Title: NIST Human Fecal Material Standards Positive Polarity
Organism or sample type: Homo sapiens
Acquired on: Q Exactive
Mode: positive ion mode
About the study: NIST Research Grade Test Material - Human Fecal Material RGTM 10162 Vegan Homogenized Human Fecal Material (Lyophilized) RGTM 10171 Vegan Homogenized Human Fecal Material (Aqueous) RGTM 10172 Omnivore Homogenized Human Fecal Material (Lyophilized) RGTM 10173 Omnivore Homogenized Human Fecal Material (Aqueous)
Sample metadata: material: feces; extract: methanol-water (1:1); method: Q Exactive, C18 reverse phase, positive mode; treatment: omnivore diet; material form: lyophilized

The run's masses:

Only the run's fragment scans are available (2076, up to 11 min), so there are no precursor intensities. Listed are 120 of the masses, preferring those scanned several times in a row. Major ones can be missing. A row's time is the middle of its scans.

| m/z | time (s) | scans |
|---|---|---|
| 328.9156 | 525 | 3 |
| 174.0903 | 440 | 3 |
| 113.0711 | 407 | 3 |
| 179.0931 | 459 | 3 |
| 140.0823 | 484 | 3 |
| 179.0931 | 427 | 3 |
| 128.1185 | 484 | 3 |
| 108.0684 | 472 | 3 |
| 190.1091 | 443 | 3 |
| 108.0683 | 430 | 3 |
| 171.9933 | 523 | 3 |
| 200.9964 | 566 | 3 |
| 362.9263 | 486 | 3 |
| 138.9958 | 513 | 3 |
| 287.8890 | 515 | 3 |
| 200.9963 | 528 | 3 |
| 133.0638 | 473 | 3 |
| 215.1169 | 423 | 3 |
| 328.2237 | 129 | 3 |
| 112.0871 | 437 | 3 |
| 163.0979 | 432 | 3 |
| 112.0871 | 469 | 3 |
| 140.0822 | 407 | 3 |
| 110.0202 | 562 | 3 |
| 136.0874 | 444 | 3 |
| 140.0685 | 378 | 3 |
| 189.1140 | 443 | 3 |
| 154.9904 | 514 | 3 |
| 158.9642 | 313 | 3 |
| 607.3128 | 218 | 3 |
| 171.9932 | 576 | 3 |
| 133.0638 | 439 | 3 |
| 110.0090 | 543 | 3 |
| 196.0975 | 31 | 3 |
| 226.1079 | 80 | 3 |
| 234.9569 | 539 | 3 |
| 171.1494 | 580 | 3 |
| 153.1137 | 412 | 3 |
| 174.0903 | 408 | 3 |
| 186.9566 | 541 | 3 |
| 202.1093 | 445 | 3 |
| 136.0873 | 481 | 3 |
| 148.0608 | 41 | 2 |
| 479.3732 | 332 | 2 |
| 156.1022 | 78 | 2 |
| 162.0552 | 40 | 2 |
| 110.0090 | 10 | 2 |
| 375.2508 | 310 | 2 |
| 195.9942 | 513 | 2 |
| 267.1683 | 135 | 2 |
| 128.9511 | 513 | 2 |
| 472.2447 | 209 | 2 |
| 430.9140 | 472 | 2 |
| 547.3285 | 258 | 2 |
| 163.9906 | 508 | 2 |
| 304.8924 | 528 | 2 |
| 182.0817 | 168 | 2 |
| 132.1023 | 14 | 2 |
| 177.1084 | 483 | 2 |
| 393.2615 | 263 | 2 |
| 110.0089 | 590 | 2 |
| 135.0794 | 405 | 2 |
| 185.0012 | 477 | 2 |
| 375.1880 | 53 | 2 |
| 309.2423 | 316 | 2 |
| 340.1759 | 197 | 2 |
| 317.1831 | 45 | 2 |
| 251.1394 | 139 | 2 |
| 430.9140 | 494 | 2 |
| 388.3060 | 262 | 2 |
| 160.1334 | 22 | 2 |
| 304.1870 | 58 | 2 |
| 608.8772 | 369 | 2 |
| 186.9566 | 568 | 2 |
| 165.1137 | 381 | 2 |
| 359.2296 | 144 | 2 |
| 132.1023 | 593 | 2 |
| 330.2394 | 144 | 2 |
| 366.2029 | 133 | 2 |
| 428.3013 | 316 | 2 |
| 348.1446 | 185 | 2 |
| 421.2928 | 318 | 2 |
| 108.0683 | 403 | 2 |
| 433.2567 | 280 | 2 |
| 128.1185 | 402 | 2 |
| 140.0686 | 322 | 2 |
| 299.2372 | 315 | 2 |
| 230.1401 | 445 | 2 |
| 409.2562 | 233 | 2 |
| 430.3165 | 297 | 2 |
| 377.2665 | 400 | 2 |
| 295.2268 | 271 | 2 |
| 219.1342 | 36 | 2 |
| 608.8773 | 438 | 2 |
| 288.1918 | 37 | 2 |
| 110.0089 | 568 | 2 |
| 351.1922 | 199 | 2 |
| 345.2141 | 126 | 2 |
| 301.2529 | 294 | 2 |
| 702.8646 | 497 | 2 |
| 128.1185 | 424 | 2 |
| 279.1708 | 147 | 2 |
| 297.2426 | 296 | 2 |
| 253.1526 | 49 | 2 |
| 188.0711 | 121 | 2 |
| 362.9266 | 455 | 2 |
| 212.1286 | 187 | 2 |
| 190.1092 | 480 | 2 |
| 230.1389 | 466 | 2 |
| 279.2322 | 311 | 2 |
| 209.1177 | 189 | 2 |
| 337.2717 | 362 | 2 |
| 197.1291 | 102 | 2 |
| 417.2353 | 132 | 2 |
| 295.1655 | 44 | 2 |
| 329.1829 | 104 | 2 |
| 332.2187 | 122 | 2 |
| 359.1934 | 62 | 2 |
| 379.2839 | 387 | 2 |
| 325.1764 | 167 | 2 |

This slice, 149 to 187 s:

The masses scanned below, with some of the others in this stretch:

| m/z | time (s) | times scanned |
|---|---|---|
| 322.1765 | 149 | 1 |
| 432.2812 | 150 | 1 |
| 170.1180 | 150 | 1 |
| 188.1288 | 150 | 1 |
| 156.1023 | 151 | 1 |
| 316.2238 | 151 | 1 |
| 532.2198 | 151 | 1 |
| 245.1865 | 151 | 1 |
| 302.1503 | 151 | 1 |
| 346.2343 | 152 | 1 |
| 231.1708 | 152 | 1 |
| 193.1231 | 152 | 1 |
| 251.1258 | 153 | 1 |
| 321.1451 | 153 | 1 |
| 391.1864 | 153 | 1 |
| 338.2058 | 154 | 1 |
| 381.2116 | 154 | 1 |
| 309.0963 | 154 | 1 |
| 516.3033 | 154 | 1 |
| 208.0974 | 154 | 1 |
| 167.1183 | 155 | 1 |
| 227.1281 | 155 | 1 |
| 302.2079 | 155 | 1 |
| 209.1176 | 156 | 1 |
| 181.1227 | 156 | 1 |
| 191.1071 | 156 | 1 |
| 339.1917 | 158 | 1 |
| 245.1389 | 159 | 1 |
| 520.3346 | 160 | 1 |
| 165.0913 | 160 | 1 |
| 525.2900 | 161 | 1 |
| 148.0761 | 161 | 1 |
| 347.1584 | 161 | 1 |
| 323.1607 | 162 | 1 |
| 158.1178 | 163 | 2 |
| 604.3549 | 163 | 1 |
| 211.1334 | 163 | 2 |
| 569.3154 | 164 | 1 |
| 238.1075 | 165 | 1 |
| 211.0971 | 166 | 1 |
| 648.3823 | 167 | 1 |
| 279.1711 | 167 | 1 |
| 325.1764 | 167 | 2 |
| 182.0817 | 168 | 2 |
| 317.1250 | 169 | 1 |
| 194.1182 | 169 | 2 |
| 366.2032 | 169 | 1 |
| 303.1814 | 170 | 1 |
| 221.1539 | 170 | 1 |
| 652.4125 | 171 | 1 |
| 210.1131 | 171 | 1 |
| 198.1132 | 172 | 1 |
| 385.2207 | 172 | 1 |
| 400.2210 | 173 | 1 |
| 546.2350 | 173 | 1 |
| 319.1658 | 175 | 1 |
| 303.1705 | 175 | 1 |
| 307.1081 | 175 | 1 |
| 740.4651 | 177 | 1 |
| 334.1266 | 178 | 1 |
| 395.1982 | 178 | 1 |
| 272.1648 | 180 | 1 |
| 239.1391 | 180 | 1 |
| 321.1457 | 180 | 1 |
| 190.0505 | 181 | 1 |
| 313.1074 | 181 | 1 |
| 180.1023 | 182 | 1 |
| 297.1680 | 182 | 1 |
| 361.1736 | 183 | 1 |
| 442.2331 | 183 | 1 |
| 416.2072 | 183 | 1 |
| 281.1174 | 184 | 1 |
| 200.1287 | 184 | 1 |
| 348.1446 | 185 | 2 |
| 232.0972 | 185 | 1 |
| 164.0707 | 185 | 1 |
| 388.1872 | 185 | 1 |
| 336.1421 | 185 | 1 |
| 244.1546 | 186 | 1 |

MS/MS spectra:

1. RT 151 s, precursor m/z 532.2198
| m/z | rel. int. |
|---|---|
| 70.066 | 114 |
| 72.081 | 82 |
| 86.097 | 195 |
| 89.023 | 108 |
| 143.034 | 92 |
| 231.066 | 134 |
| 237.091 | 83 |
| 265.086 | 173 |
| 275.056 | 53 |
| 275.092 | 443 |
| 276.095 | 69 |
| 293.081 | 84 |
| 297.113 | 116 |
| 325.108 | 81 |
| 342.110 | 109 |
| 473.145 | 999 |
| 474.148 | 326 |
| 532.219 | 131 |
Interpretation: By mass alone: 143.034 C6H7O4+, 89.023 C3H5O3+, 86.097 C5H12N+, 72.081 C4H10N+, 70.066 C4H8N+. No confident formula. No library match.

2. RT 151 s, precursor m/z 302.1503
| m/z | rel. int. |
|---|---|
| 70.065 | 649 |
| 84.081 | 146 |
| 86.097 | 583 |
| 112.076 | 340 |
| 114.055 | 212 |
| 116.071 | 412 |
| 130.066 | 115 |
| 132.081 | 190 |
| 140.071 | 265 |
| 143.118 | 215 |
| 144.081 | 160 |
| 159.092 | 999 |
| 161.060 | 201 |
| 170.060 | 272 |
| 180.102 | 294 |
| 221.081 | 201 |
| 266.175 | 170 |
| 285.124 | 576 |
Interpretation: Likely trp-pro, NC(Cc1c[nH]c2ccccc12)C(=O)N1CCCC1C(=O)O or a close isomer (C16H19N3O3, [M+H]+). Likely class: Carboxylic acids and derivatives.
Peaks: 285.124 C16H17N2O3+ (NH3 lost) | 180.102 C10H14NO2+ (C6H6N2O lost) | 170.060 C11H8NO+ (C5H12N2O2 lost) | 161.060 C10H9O2+ (C6H11N3O lost) | 159.092 C10H11N2+ (C6H9NO3 lost) | 144.081 C10H10N+ (C6H10N2O3 lost) | 143.118 C7H15N2O+ (C9H5NO2 lost) | 140.071 C7H10NO2+ (C9H10N2O lost) | 132.081 C9H10N+ (C7H10N2O3 lost) | 130.066 C9H8N+ (C7H12N2O3 lost) | 116.071 C5H10NO2+ (C11H10N2O lost) | 114.055 C5H8NO2+ (C11H12N2O lost) | 112.076 C6H10NO+ (C10H10N2O2 lost) | 86.097 C5H12N+ | 84.081 C5H10N+ | 70.065 C4H8N+

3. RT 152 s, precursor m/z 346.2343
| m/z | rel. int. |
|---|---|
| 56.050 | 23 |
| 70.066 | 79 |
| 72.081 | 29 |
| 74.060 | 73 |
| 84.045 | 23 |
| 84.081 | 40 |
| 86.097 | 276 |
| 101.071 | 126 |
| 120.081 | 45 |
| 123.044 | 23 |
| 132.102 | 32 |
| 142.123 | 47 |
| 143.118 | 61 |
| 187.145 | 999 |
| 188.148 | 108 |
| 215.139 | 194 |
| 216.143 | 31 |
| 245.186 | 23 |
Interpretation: C16H32N3O5+; most likely C16H31N3O5 as [M+H]+. No structure assigned. Likely class: Polypeptides.
Candidates for C16H31N3O5 [M+H]+, with the chance of each: Thr-Ile-Ile, CCC(C)C(NC(=O)C(NC(=O)C(N)C(C)O)C(C)CC)C(=O)O (0.13) | Thr-Ile-Leu, CCC(C)C(NC(=O)C(N)C(C)O)C(=O)NC(CC(C)C)C(=O)O (0.07) | Thr-Leu-Ile, CCC(C)C(NC(=O)C(CC(C)C)NC(=O)C(N)C(C)O)C(=O)O (0.05) | none of these (0.75)
Peaks: 215.139 C10H19N2O3+ (C6H13NO2 lost) | 187.145 C9H19N2O2+ (C7H13NO3 lost) | 143.118 C7H15N2O+ | 142.123 C8H16NO+ | 120.081 C8H10N+ | 101.071 C4H9N2O+ | 86.097 C5H12N+ | 84.081 C5H10N+ | 74.060 C3H8NO+ | 70.066 C4H8N+

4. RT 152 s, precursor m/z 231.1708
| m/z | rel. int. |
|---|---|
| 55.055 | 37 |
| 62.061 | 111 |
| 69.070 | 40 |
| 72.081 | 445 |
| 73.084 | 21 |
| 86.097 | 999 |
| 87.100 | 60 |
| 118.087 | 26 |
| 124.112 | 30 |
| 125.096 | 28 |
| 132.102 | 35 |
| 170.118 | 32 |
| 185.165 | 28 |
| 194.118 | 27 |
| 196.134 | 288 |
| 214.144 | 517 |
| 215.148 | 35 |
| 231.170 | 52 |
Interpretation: C11H23N2O3+; most likely C11H22N2O3 as [M+H]+. No structure assigned. Likely class: Carboxylic acids and derivatives.
Candidates for C11H22N2O3 [M+H]+, with the chance of each: Valylleucine, CC(C)CC(NC(=O)C(N)C(C)C)C(=O)O (0.17) | ValylIsoleucine, CCC(C)C(NC(=O)C(N)C(C)C)C(=O)O (0.11) | none of these (0.72)
Peaks: 231.170 precursor | 214.144 C11H20NO3+ (NH3 lost) | 196.134 C11H18NO2+ (H2O + NH3 lost) | 86.097 C5H12N+ (C6H11NO3 lost) | 72.081 C4H10N+ (C7H13NO3 lost) | 69.070 C5H9+ (C6H14N2O3 lost) | 62.061 C2H8NO+ (C9H15NO2 lost)

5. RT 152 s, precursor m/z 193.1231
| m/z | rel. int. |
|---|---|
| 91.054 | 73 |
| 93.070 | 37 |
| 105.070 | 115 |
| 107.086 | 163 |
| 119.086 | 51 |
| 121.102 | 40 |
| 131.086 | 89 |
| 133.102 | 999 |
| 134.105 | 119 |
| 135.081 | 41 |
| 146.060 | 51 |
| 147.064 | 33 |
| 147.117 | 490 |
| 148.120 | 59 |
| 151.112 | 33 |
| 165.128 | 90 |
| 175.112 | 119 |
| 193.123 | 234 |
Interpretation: [M+H-H2O]+ of C12H18O3, probably Jasmonic acid, CCC=CCC1C(=O)CCC1CC(=O)O.
Candidates for C12H18O3 [M+H-H2O]+, with the chance of each: Jasmonic acid, CCC=CCC1C(=O)CCC1CC(=O)O (0.75) | none of these (0.25)
Peaks: 193.123 precursor | 175.112 C12H15O+ (H2O lost) | 165.128 C11H17O+ (CO lost) | 147.117 C11H15+ (CH2O2 lost) | 135.081 C9H11O+ (C3H6O lost) | 133.102 C10H13+ (C2H4O2 lost) | 131.086 C10H11+ (C2H6O2 lost) | 121.102 C9H13+ (C3H4O2 lost) | 119.086 C9H11+ (C3H6O2 lost) | 107.086 C8H11+ (C4H6O2 lost) | 105.070 C8H9+ (C4H8O2 lost) | 91.054 C7H7+ (C5H10O2 lost)

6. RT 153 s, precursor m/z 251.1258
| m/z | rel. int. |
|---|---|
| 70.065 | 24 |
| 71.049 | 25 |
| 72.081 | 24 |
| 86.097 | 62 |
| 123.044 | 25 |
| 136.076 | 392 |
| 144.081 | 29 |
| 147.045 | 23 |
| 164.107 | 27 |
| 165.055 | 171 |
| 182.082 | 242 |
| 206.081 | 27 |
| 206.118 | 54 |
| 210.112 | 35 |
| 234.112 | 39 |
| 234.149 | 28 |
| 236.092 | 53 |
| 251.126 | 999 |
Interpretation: By mass alone: 144.081 C10H10N+, 86.097 C5H12N+, 72.081 C4H10N+, 71.049 C4H7O+, 70.065 C4H8N+. No confident formula. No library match.

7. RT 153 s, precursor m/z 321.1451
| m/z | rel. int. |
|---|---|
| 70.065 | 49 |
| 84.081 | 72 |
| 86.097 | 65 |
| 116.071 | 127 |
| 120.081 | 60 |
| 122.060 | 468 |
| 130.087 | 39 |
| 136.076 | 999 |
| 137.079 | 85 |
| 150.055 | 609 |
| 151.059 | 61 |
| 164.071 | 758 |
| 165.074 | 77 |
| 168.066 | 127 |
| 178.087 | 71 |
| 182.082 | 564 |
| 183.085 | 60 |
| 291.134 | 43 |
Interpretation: Ion formula probably C16H21N2O5+. This spectrum alone may not be enough to confirm it.
Peaks: 291.134 C15H19N2O4+ (CH2O lost) | 182.082 C9H12NO3+ (C7H9NO2 lost) | 178.087 C10H12NO2+ (C6H9NO3 lost) | 168.066 C8H10NO3+ (C8H11NO2 lost) | 164.071 C9H10NO2+ (C7H11NO3 lost) | 150.055 C8H8NO2+ (C8H13NO3 lost) | 136.076 C8H10NO+ (C8H11NO4 lost) | 122.060 C7H8NO+ (C9H13NO4 lost) | 120.081 C8H10N+ | 116.071 C5H10NO2+ | 86.097 C5H12N+ | 84.081 C5H10N+ | 70.065 C4H8N+

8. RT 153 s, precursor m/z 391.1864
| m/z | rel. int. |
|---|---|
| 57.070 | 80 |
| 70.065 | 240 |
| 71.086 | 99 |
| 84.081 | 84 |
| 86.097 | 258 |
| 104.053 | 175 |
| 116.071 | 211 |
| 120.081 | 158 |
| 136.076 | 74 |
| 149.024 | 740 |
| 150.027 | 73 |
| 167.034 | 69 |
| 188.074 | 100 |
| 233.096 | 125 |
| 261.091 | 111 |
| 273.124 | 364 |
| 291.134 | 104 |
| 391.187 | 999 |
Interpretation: By mass alone: 136.076 C8H10NO+, 120.081 C8H10N+, 116.071 C5H10NO2+, 86.097 C5H12N+, 84.081 C5H10N+, 71.086 C5H11+, 70.065 C4H8N+, 57.070 C4H9+. Formula candidates: C20H27N2O6+, score 0.38. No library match.

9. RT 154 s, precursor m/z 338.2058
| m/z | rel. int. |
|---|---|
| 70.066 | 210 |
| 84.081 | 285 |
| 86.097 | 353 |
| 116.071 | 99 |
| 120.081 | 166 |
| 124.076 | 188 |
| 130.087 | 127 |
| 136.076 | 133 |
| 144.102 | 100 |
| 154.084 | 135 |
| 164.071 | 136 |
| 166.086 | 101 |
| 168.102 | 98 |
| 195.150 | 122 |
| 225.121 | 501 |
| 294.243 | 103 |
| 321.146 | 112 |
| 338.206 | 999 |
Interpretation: C15H29N3NaO4+; most likely C15H29N3O4 as [M+Na]+. No structure assigned.
Peaks: 338.206 precursor | 225.121 C9H18N2NaO3+ (C6H11NO lost) | 195.150 C11H19N2O+ (C4H10NNaO3 lost) | 168.102 C9H14NO2+ (C6H15N2NaO2 lost) | 166.086 C9H12NO2+ | 164.071 C9H10NO2+ | 154.084 C6H13NNaO2+ (C9H16N2O2 lost) | 144.102 C7H14NO2+ (C8H15N2NaO2 lost) | 136.076 C8H10NO+ | 130.087 C6H12NO2+ | 124.076 C7H10NO+ | 120.081 C8H10N+ | 116.071 C5H10NO2+ | 86.097 C5H12N+ | 84.081 C5H10N+ | 70.066 C4H8N+

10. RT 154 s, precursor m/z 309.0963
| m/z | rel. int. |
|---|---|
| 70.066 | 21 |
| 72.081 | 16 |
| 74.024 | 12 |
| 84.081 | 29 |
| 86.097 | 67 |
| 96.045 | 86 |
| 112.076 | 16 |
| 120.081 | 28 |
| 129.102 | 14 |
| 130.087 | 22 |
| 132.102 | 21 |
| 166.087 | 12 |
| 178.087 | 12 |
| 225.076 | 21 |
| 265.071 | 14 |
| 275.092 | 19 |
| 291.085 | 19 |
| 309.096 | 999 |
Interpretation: [M+Na]+ of C14H14N4O3; best candidate, uncertain: 10-(2-hydroxyethyl)-7,8-dimethylbenzo[g]pteridine-2,4-dione, Cc1cc2nc3c(=O)[nH]c(=O)nc-3n(CCO)c2cc1C. Another ion of the same compound would help confirm this.
Peaks: 309.096 precursor | 291.085 C14H12N4NaO2+ (H2O lost) | 265.071 C12H10N4NaO2+ (C2H4O lost) | 225.076 C10H10N4NaO+ (C4H4O2 lost) | 178.087 C10H12NO2+ (C4H2N3NaO lost) | 166.087 C9H12NO2+ (C5H2N3NaO lost) | 120.081 C8H10N+ (C6H4N3NaO3 lost) | 112.076 C6H10NO+ (C8H4N3NaO2 lost) | 96.045 C5H6NO+ | 84.081 C5H10N+ | 74.024 C2H4NO2+ | 72.081 C4H10N+ | 70.066 C4H8N+

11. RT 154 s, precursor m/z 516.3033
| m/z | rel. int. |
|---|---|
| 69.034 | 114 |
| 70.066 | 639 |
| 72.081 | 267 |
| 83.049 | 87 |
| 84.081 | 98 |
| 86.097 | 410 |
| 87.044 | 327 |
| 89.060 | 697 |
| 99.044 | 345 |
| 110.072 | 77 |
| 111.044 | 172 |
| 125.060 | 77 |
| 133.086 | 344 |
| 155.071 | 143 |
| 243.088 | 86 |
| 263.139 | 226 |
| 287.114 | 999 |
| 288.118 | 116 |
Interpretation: Ion formula probably C22H46NO12+.
Peaks: 155.071 C8H11O3+ | 133.086 C6H13O3+ | 125.060 C7H9O2+ | 111.044 C6H7O2+ | 99.044 C5H7O2+ | 89.060 C4H9O2+ | 87.044 C4H7O2+ | 83.049 C5H7O+ | 69.034 C4H5O+

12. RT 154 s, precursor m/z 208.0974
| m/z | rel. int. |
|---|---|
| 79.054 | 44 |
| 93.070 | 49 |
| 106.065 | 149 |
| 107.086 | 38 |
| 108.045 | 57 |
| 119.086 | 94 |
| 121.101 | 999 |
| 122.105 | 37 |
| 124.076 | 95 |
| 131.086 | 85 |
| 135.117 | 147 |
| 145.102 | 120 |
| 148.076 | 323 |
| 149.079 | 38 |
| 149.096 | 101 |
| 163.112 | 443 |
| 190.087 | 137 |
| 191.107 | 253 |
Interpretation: Ion formula probably C11H14NO3+. A better scan would help confirm this.
Peaks: 190.087 C11H12NO2+ (H2O lost) | 149.096 C10H13O+ (CHNO2 lost) | 148.076 C9H10NO+ (C2H4O2 lost) | 131.086 C10H11+ (CH3NO3 lost) | 124.076 C7H10NO+ (C4H4O2 lost) | 121.101 C9H13+ (C2HNO3 lost) | 119.086 C9H11+ (C2H3NO3 lost) | 108.045 C6H6NO+ (C5H8O2 lost) | 106.065 C7H8N+ (C4H6O3 lost) | 93.070 C7H9+ (C4H5NO3 lost) | 79.054 C6H7+ (C5H7NO3 lost)

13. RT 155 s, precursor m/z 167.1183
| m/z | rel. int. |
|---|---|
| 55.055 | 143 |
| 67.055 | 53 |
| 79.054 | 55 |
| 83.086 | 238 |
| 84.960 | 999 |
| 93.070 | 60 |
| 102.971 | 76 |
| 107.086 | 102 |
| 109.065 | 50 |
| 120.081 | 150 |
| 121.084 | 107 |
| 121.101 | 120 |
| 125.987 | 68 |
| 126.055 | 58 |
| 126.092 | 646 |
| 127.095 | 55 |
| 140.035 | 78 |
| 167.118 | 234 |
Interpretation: Ion formula probably C9H15N2O+.
Peaks: 167.118 precursor | 126.092 C7H12NO+ (C2H3N lost) | 120.081 C8H10N+ (CH5NO lost) | 109.065 C7H9O+ (C2H6N2 lost) | 107.086 C8H11+ (CH4N2O lost) | 93.070 C7H9+ (C2H6N2O lost) | 83.086 C6H11+ (C3H4N2O lost) | 79.054 C6H7+ (C3H8N2O lost) | 67.055 C5H7+ (C4H8N2O lost) | 55.055 C4H7+ (C5H8N2O lost)

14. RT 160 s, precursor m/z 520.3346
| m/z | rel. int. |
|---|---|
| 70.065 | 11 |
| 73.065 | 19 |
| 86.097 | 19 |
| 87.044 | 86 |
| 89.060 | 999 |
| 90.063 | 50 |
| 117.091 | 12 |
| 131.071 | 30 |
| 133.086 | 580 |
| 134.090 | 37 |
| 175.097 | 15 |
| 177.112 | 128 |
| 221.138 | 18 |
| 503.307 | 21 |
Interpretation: [M+NH4]+ of undecaethylene glycol (C22H46O12); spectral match. OCCOCCOCCOCCOCCOCCOCCOCCOCCOCCOCCO. (Organooxygen compounds).
Peaks: 503.307 C22H47O12+ (NH3 lost) | 221.138 C10H21O5+ (piece *CCOCCOCCOCCOCCO) | 177.112 C8H17O4+ (piece *CCOCCOCCOCCO) | 175.097 C8H15O4+ | 133.086 C6H13O3+ (piece *CCOCCOCCO) | 131.071 C6H11O3+ | 89.060 C4H9O2+ (piece *CCOCCO) | 87.044 C4H7O2+ | 73.065 C4H9O+

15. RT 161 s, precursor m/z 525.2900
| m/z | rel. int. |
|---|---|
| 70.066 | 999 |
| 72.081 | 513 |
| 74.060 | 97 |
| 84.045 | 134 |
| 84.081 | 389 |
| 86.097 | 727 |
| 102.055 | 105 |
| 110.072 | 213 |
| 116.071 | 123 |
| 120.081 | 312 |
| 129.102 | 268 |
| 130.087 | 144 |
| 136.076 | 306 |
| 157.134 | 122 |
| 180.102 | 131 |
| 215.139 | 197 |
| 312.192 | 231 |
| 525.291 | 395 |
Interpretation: Appears at about the same time as scan 14, and together they fit one molecule, C22H46O12, as [M+NH4]+ there and [M+Na]+ here. Going by this scan only: By mass alone: 157.134 C8H17N2O+, 136.076 C8H10NO+, 130.087 C6H12NO2+, 129.102 C6H13N2O+, 120.081 C8H10N+, 116.071 C5H10NO2+, 110.072 C5H8N3+, 102.055 C4H8NO2+, 86.097 C5H12N+, 84.081 C5H10N+, 84.045 C4H6NO+, 74.060 C3H8NO+, 72.081 C4H10N+, 70.066 C4H8N+. Formula candidates: C29H41N4O3S+, score 0.28. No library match.

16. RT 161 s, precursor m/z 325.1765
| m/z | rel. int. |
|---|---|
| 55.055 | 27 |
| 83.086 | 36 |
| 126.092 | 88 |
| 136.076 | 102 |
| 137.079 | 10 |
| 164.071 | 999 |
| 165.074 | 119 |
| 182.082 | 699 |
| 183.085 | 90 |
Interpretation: Ion formula probably C16H25N2O5+. Another ion of the same compound would help confirm this.
Peaks: 182.082 C9H12NO3+ (C7H13NO2 lost) | 164.071 C9H10NO2+ (C7H15NO3 lost) | 136.076 C8H10NO+ (C8H15NO4 lost) | 126.092 C7H12NO+ (C9H13NO4 lost)

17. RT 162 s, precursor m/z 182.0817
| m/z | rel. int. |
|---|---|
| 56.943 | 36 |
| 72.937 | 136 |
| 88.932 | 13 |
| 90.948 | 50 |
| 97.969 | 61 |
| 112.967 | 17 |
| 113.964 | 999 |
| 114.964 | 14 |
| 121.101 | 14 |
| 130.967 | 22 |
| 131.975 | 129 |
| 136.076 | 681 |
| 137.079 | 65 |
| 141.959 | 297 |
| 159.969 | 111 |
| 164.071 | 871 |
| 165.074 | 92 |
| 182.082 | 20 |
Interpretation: Ion formula probably C9H12NO3+. Some main peaks are unassigned, so the spectrum may be mixed.

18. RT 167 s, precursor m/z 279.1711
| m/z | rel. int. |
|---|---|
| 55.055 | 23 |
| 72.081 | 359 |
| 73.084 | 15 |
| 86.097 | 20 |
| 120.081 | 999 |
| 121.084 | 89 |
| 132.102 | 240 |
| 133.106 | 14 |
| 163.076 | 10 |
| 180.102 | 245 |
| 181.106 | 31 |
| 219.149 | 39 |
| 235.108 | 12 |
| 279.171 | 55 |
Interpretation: C15H23N2O3+; most likely C15H22N2O3 as [M+H]+. No structure assigned. Likely class: Carboxylic acids and derivatives.
Candidates for C15H22N2O3 [M+H]+, with the chance of each: COC(=O)C(Cc1ccccc1)NC(=O)C(N)C(C)C (0.20) | none of these (0.80)
Peaks: 279.171 precursor | 180.102 C10H14NO2+ (C5H9NO lost) | 132.102 C6H14NO2+ (C9H9NO lost) | 120.081 C8H10N+ (C7H13NO3 lost) | 72.081 C4H10N+

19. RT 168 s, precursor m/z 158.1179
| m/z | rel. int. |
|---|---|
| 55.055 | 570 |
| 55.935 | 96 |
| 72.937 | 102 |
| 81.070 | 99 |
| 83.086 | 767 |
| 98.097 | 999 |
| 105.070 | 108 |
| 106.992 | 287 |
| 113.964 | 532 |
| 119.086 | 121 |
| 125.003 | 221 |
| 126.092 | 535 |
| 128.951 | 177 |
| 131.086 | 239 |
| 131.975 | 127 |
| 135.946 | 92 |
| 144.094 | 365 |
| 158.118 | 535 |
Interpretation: C8H16NO2+; most likely C8H15NO2 as [M+H]+. No structure assigned.
Peaks: 158.118 precursor | 126.092 C7H12NO+ (CH4O lost) | 105.070 C8H9+ (2 H2O + NH3 lost) | 98.097 C6H12N+ (C2H4O2 lost) | 83.086 C6H11+ (C2H5NO2 lost) | 81.070 C6H9+ (C2H7NO2 lost) | 55.055 C4H7+ (C4H9NO2 lost)

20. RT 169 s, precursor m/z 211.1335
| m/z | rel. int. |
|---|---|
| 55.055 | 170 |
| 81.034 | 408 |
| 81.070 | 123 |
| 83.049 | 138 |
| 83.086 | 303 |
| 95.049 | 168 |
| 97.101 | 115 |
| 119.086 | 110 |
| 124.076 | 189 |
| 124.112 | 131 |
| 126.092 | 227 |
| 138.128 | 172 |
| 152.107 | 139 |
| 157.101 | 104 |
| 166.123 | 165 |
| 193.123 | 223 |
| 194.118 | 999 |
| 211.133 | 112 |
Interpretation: C12H19O3+; most likely C12H18O3 as [M+H]+. No structure assigned.

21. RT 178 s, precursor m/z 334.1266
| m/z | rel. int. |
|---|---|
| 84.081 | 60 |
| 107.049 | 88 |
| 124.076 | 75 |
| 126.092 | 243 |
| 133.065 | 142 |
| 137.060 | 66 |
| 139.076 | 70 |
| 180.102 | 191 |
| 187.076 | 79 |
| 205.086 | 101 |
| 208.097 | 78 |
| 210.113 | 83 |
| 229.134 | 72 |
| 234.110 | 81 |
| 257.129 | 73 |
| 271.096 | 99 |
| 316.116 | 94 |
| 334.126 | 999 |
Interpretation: Ion formula probably C15H21NNaO6+. Another ion of the same compound would help confirm this.
Peaks: 334.126 precursor | 316.116 C15H19NNaO5+ (H2O lost) | 234.110 C11H17NNaO3+ (C4H4O3 lost) | 210.113 C11H16NO3+ (C4H5NaO3 lost) | 208.097 C11H14NO3+ (C4H7NaO3 lost) | 205.086 C12H13O3+ (C3H8NNaO3 lost) | 187.076 C12H11O2+ | 180.102 C10H14NO2+ (C5H7NaO4 lost) | 139.076 C8H11O2+ (C7H10NNaO4 lost) | 137.060 C8H9O2+ (C7H12NNaO4 lost) | 133.065 C9H9O+ | 126.092 C7H12NO+ | 124.076 C7H10NO+ | 107.049 C7H7O+ | 84.081 C5H10N+

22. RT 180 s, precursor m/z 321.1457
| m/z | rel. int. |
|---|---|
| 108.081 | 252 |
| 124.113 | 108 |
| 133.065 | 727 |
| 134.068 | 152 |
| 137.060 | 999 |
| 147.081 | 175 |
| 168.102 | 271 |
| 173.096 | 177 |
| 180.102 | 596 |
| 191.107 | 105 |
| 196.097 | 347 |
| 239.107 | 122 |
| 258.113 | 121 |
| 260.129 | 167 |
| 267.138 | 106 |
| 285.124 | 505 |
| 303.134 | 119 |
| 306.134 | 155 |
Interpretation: Ion formula probably C16H21N2O5+. A better scan would help confirm this.
Peaks: 303.134 C16H19N2O4+ (H2O lost) | 285.124 C16H17N2O3+ (2 H2O lost) | 260.129 C15H18NO3+ (CH3NO2 lost) | 258.113 C15H16NO3+ (CH5NO2 lost) | 196.097 C10H14NO3+ (C6H7NO2 lost) | 191.107 C12H15O2+ (C4H6N2O3 lost) | 180.102 C10H14NO2+ (C6H7NO3 lost) | 173.096 C12H13O+ (C4H8N2O4 lost) | 168.102 C9H14NO2+ (C7H7NO3 lost) | 147.081 C10H11O+ (C6H10N2O4 lost) | 137.060 C8H9O2+ (C8H12N2O3 lost) | 133.065 C9H9O+ (C7H12N2O4 lost) | 124.113 C8H14N+ (C8H7NO5 lost) | 108.081 C7H10N+

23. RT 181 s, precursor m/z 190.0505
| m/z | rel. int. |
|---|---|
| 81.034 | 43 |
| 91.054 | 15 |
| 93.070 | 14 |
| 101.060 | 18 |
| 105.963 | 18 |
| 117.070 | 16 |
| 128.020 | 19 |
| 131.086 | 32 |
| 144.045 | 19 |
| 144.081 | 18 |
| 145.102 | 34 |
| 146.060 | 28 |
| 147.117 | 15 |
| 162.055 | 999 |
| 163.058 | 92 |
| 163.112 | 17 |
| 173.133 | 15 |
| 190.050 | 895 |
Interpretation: [M+H]+ of C10H7NO3; best candidate, uncertain: Kynurenic acid, O=C(O)c1cc(=O)c2ccccc2[nH]1. Likely class: Quinolines and derivatives.
Candidates for C10H7NO3 [M+H]+, with the chance of each: Kynurenic acid, O=C(O)c1cc(=O)c2ccccc2[nH]1 (0.51) | 8-hydroxy-2-quinolinecarboxylic acid, O=C(O)c1ccc2cccc(O)c2n1 (0.07) | none of these (0.42)
Peaks: 190.050 precursor | 162.055 C9H8NO2+ (CO lost) | 81.034 C5H5O+ (C5H3NO2 lost)

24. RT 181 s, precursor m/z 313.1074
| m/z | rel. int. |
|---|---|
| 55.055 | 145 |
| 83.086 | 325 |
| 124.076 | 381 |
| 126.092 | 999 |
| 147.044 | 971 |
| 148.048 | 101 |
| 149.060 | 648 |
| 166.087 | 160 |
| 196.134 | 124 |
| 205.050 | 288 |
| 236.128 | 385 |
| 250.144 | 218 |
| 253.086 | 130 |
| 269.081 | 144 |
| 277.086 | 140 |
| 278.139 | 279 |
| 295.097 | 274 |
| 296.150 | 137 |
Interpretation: C18H17O5+; most likely C18H16O5 as [M+H]+. No structure assigned.
Peaks: 295.097 C18H15O4+ (H2O lost) | 277.086 C18H13O3+ (2 H2O lost) | 269.081 C16H13O4+ (C2H4O lost) | 253.086 C16H13O3+ (C2H4O2 lost) | 205.050 C11H9O4+ (C7H8O lost) | 149.060 C9H9O2+ (C9H8O3 lost) | 147.044 C9H7O2+ (C9H10O3 lost) | 83.086 C6H11+ | 55.055 C4H7+

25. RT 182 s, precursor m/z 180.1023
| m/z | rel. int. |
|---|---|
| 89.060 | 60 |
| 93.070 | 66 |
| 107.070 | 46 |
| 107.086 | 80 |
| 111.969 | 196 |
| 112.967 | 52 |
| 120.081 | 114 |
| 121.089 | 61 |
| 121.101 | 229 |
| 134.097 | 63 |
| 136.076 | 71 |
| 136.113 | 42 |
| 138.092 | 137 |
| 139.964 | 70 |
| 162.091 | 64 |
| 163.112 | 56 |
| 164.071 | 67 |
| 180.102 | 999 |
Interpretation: Ion formula C10H14NO2+; adduct and structure open. A better scan would help confirm this.
Peaks: 180.102 precursor | 164.071 C9H10NO2+ (CH4 lost) | 162.091 C10H12NO+ (H2O lost) | 138.092 C8H12NO+ (C2H2O lost) | 136.113 C9H14N+ (CO2 lost) | 136.076 C8H10NO+ (C2H4O lost) | 134.097 C9H12N+ (CH2O2 lost) | 121.101 C9H13+ (CHNO2 lost) | 121.089 C8H11N+• | 120.081 C8H10N+ (C2H4O2 lost) | 107.086 C8H11+ (C2H3NO2 lost) | 93.070 C7H9+ (C3H5NO2 lost)

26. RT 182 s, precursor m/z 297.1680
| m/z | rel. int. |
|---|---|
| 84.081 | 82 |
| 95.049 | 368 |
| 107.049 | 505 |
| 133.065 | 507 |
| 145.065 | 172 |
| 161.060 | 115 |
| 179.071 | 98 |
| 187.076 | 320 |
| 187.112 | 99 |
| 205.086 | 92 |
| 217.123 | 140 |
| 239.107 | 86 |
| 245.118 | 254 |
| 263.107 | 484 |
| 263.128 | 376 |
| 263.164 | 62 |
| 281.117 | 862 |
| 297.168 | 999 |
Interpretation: Ion formula probably C14H26NaO5+. This spectrum alone may not be enough to confirm it.

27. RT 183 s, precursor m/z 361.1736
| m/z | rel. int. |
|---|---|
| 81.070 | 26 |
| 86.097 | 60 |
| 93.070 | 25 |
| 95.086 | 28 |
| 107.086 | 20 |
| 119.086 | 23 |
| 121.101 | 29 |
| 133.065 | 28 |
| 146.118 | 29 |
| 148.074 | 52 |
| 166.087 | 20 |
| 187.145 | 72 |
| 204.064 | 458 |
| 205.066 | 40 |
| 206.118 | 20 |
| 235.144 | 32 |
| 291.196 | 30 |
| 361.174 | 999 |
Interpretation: Ion formula probably C17H26N2NaO5+. Another ion of the same compound would help confirm this.
Peaks: 361.174 precursor | 235.144 C13H19N2O2+ (C4H7NaO3 lost) | 206.118 C12H16NO2+ (C5H10NNaO3 lost) | 204.064 C9H11NNaO3+ (C8H15NO2 lost) | 187.145 C9H19N2O2+ (C8H7NaO3 lost) | 166.087 C9H12NO2+ (C8H14NNaO3 lost) | 148.074 C7H11NNaO+ | 146.118 C7H16NO2+ | 133.065 C9H9O+ | 121.101 C9H13+ | 119.086 C9H11+ | 107.086 C8H11+ | 95.086 C7H11+ | 93.070 C7H9+ | 86.097 C5H12N+ | 81.070 C6H9+

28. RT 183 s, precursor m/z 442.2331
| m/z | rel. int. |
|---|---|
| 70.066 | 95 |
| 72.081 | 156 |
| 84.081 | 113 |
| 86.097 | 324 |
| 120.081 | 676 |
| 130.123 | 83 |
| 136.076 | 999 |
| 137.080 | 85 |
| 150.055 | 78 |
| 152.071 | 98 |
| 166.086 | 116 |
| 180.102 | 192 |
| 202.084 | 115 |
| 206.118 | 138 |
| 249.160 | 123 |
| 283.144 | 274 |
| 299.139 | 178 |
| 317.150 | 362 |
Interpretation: C24H32N3O5+; most likely C24H31N3O5 as [M+H]+. No structure assigned.
Candidates for C24H31N3O5 [M+H]+, with the chance of each: Tyr-Phe-Leu, CC(C)CC(NC(=O)C(Cc1ccccc1)NC(=O)C(N)Cc1ccc(O)cc1)C(=O)O (0.08) | Phe-Tyr-Leu, CC(C)CC(NC(=O)C(Cc1ccc(O)cc1)NC(=O)C(N)Cc1ccccc1)C(=O)O (0.04) | none of these (0.88)
Peaks: 317.150 C17H21N2O4+ (C7H11NO lost) | 299.139 C17H19N2O3+ (C7H13NO2 lost) | 283.144 C17H19N2O2+ (C7H13NO3 lost) | 249.160 C14H21N2O2+ (C10H11NO3 lost) | 206.118 C12H16NO2+ | 180.102 C10H14NO2+ | 166.086 C9H12NO2+ | 152.071 C8H10NO2+ | 150.055 C8H8NO2+ | 136.076 C8H10NO+ | 130.123 C7H16NO+ | 120.081 C8H10N+ | 86.097 C5H12N+ | 84.081 C5H10N+ | 72.081 C4H10N+ | 70.066 C4H8N+

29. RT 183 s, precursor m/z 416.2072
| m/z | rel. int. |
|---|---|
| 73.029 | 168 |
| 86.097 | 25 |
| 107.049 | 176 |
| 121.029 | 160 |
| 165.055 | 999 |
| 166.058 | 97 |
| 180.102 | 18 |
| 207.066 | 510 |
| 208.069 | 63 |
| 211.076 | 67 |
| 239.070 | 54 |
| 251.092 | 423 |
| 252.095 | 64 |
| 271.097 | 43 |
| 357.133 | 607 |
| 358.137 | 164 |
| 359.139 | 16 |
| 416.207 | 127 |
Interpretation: Ion formula probably C23H30NO6+.
Peaks: 416.207 precursor | 357.133 C20H21O6+ (C3H9N lost) | 271.097 C16H15O4+ (C7H15NO2 lost) | 251.092 C13H15O5+ (C10H15NO lost) | 239.070 C15H11O3+ (C8H19NO3 lost) | 211.076 C14H11O2+ | 207.066 C11H11O4+ | 165.055 C9H9O3+ | 121.029 C7H5O2+ | 107.049 C7H7O+ | 73.029 C3H5O2+

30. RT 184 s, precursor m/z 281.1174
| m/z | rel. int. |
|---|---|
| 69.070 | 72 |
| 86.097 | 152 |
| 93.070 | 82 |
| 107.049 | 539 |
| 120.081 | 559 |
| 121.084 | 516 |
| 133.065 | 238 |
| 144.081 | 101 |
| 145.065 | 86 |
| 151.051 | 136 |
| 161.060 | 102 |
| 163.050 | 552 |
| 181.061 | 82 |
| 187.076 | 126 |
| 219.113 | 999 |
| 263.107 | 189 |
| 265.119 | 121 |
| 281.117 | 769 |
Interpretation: Precursor loses H2O to 263.107. By mass alone: 144.081 C10H10N+, 120.081 C8H10N+, 107.049 C7H7O+, 93.070 C7H9+, 86.097 C5H12N+, 69.070 C5H9+. No confident formula. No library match.

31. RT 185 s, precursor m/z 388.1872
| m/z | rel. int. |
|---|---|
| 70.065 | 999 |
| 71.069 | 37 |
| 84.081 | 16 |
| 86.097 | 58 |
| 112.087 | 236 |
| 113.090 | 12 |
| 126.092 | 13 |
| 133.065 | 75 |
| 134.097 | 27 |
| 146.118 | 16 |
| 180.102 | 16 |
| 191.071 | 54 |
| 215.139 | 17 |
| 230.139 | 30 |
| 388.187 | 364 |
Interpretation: Formula candidates: C20H26N3O5+, score 0.89. If right, neutral C20H25N3O5, [M+H]+. Assuming C20H26N3O5+: assigned ions: 191.071 C11H11O3+, 133.065 C9H9O+, 112.087 C5H10N3+, 86.097 C5H12N+, 70.065 C4H8N+. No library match.

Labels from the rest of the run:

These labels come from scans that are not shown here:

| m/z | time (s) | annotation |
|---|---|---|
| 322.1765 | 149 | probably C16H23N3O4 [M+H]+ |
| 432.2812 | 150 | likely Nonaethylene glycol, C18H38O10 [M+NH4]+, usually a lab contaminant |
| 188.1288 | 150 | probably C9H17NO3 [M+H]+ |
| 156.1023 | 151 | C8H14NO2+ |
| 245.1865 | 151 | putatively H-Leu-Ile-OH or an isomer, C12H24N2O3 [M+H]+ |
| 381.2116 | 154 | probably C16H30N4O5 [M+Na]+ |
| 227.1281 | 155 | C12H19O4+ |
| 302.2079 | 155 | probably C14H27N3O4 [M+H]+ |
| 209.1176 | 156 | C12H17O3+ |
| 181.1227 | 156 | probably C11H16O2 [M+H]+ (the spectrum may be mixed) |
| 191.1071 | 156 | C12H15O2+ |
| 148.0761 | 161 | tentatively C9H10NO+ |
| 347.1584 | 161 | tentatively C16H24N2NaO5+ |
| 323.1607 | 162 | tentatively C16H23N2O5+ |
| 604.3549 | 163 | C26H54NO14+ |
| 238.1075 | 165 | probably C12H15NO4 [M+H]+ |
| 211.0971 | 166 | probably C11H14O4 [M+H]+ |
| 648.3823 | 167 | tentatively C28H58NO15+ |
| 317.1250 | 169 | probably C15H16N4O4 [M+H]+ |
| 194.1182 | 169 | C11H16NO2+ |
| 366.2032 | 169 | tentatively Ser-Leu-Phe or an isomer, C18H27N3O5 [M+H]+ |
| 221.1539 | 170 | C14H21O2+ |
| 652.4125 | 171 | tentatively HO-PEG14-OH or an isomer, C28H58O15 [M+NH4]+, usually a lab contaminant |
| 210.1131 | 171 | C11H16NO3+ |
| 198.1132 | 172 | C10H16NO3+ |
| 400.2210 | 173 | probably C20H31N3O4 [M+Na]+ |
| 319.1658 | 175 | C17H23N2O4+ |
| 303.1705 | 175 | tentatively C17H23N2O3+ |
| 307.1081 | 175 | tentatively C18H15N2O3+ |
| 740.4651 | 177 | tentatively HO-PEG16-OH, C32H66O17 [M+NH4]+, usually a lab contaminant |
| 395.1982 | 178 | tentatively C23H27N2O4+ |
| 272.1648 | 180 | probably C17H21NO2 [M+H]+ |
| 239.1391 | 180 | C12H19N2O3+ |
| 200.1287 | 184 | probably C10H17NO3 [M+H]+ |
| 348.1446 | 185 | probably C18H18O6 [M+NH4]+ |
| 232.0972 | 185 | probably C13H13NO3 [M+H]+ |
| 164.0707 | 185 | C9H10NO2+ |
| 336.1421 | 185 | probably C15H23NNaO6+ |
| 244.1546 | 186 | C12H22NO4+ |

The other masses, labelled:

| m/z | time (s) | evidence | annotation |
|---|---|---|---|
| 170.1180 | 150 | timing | probably [M+H-H2O]+ of the molecule that gives 188.1288 (C9H17NO3) |
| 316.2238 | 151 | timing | probably [M+H]+ of the molecule that gives 338.2058 (C15H29N3O4) |
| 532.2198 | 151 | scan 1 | no label |
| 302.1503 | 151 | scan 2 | likely trp-pro or an isomer, C16H19N3O3 [M+H]+ |
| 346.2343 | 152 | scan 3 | probably C16H31N3O5 [M+H]+ |
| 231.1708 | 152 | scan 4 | probably C11H22N2O3 [M+H]+ |
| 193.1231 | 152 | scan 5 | likely Jasmonic acid, C12H18O3 [M+H-H2O]+ |
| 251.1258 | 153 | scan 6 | no label |
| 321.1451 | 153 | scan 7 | tentatively C16H21N2O5+ |
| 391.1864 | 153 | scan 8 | no label |
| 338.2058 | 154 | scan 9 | probably C15H29N3O4 [M+Na]+ |
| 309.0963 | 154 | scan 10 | tentatively 10-(2-hydroxyethyl)-7,8-dimethylbenzo[g]pteridine-2,4-dione, C14H14N4O3 [M+Na]+ |
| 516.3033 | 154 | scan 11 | tentatively C22H46NO12+ |
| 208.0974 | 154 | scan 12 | tentatively C11H14NO3+ |
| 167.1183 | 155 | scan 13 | tentatively C9H15N2O+ |
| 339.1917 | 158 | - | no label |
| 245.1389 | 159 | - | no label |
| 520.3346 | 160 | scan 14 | putatively undecaethylene glycol, C22H46O12 [M+NH4]+, usually a lab contaminant |
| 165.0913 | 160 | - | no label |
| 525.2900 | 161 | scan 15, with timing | probably [M+Na]+ of the molecule that gives 520.3346 (putatively undecaethylene glycol), usually a lab contaminant |
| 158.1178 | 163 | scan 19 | probably C8H15NO2 [M+H]+ |
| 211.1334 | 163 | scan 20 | probably C12H18O3 [M+H]+ |
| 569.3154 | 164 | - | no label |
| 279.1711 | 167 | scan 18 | probably C15H22N2O3 [M+H]+ |
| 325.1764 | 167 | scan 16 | tentatively C16H25N2O5+ |
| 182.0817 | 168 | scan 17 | tentatively C9H12NO3+ (the spectrum may be mixed) |
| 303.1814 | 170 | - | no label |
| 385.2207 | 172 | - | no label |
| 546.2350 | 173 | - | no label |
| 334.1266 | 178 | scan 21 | tentatively C15H21NNaO6+ |
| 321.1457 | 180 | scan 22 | tentatively C16H21N2O5+ |
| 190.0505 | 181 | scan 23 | tentatively Kynurenic acid, C10H7NO3 [M+H]+ |
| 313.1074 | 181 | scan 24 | probably C18H16O5 [M+H]+ |
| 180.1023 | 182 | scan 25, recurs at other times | probably C10H14NO2+ (perhaps background, or a peak's tail) |
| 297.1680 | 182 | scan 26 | tentatively C14H26NaO5+ |
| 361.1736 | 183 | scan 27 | tentatively C17H26N2NaO5+ |
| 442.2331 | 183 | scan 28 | probably C24H31N3O5 [M+H]+ |
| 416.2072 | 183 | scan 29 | tentatively C23H30NO6+ |
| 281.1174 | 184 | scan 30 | no label |
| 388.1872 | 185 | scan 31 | no label |

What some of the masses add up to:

- At 150 s, 2 masses probably come from one molecule, C9H17NO3: 188.1288 [M+H]+ and 170.1180 [M+H-H2O]+.
- At 154 s, 2 masses probably come from one molecule, C15H29N3O4: 338.2058 [M+Na]+ and 316.2238 [M+H]+.
- At 160 s, 2 masses probably come from one molecule, putatively undecaethylene glycol (C22H46O12), usually a lab contaminant: 520.3346 [M+NH4]+ and 525.2900 [M+Na]+.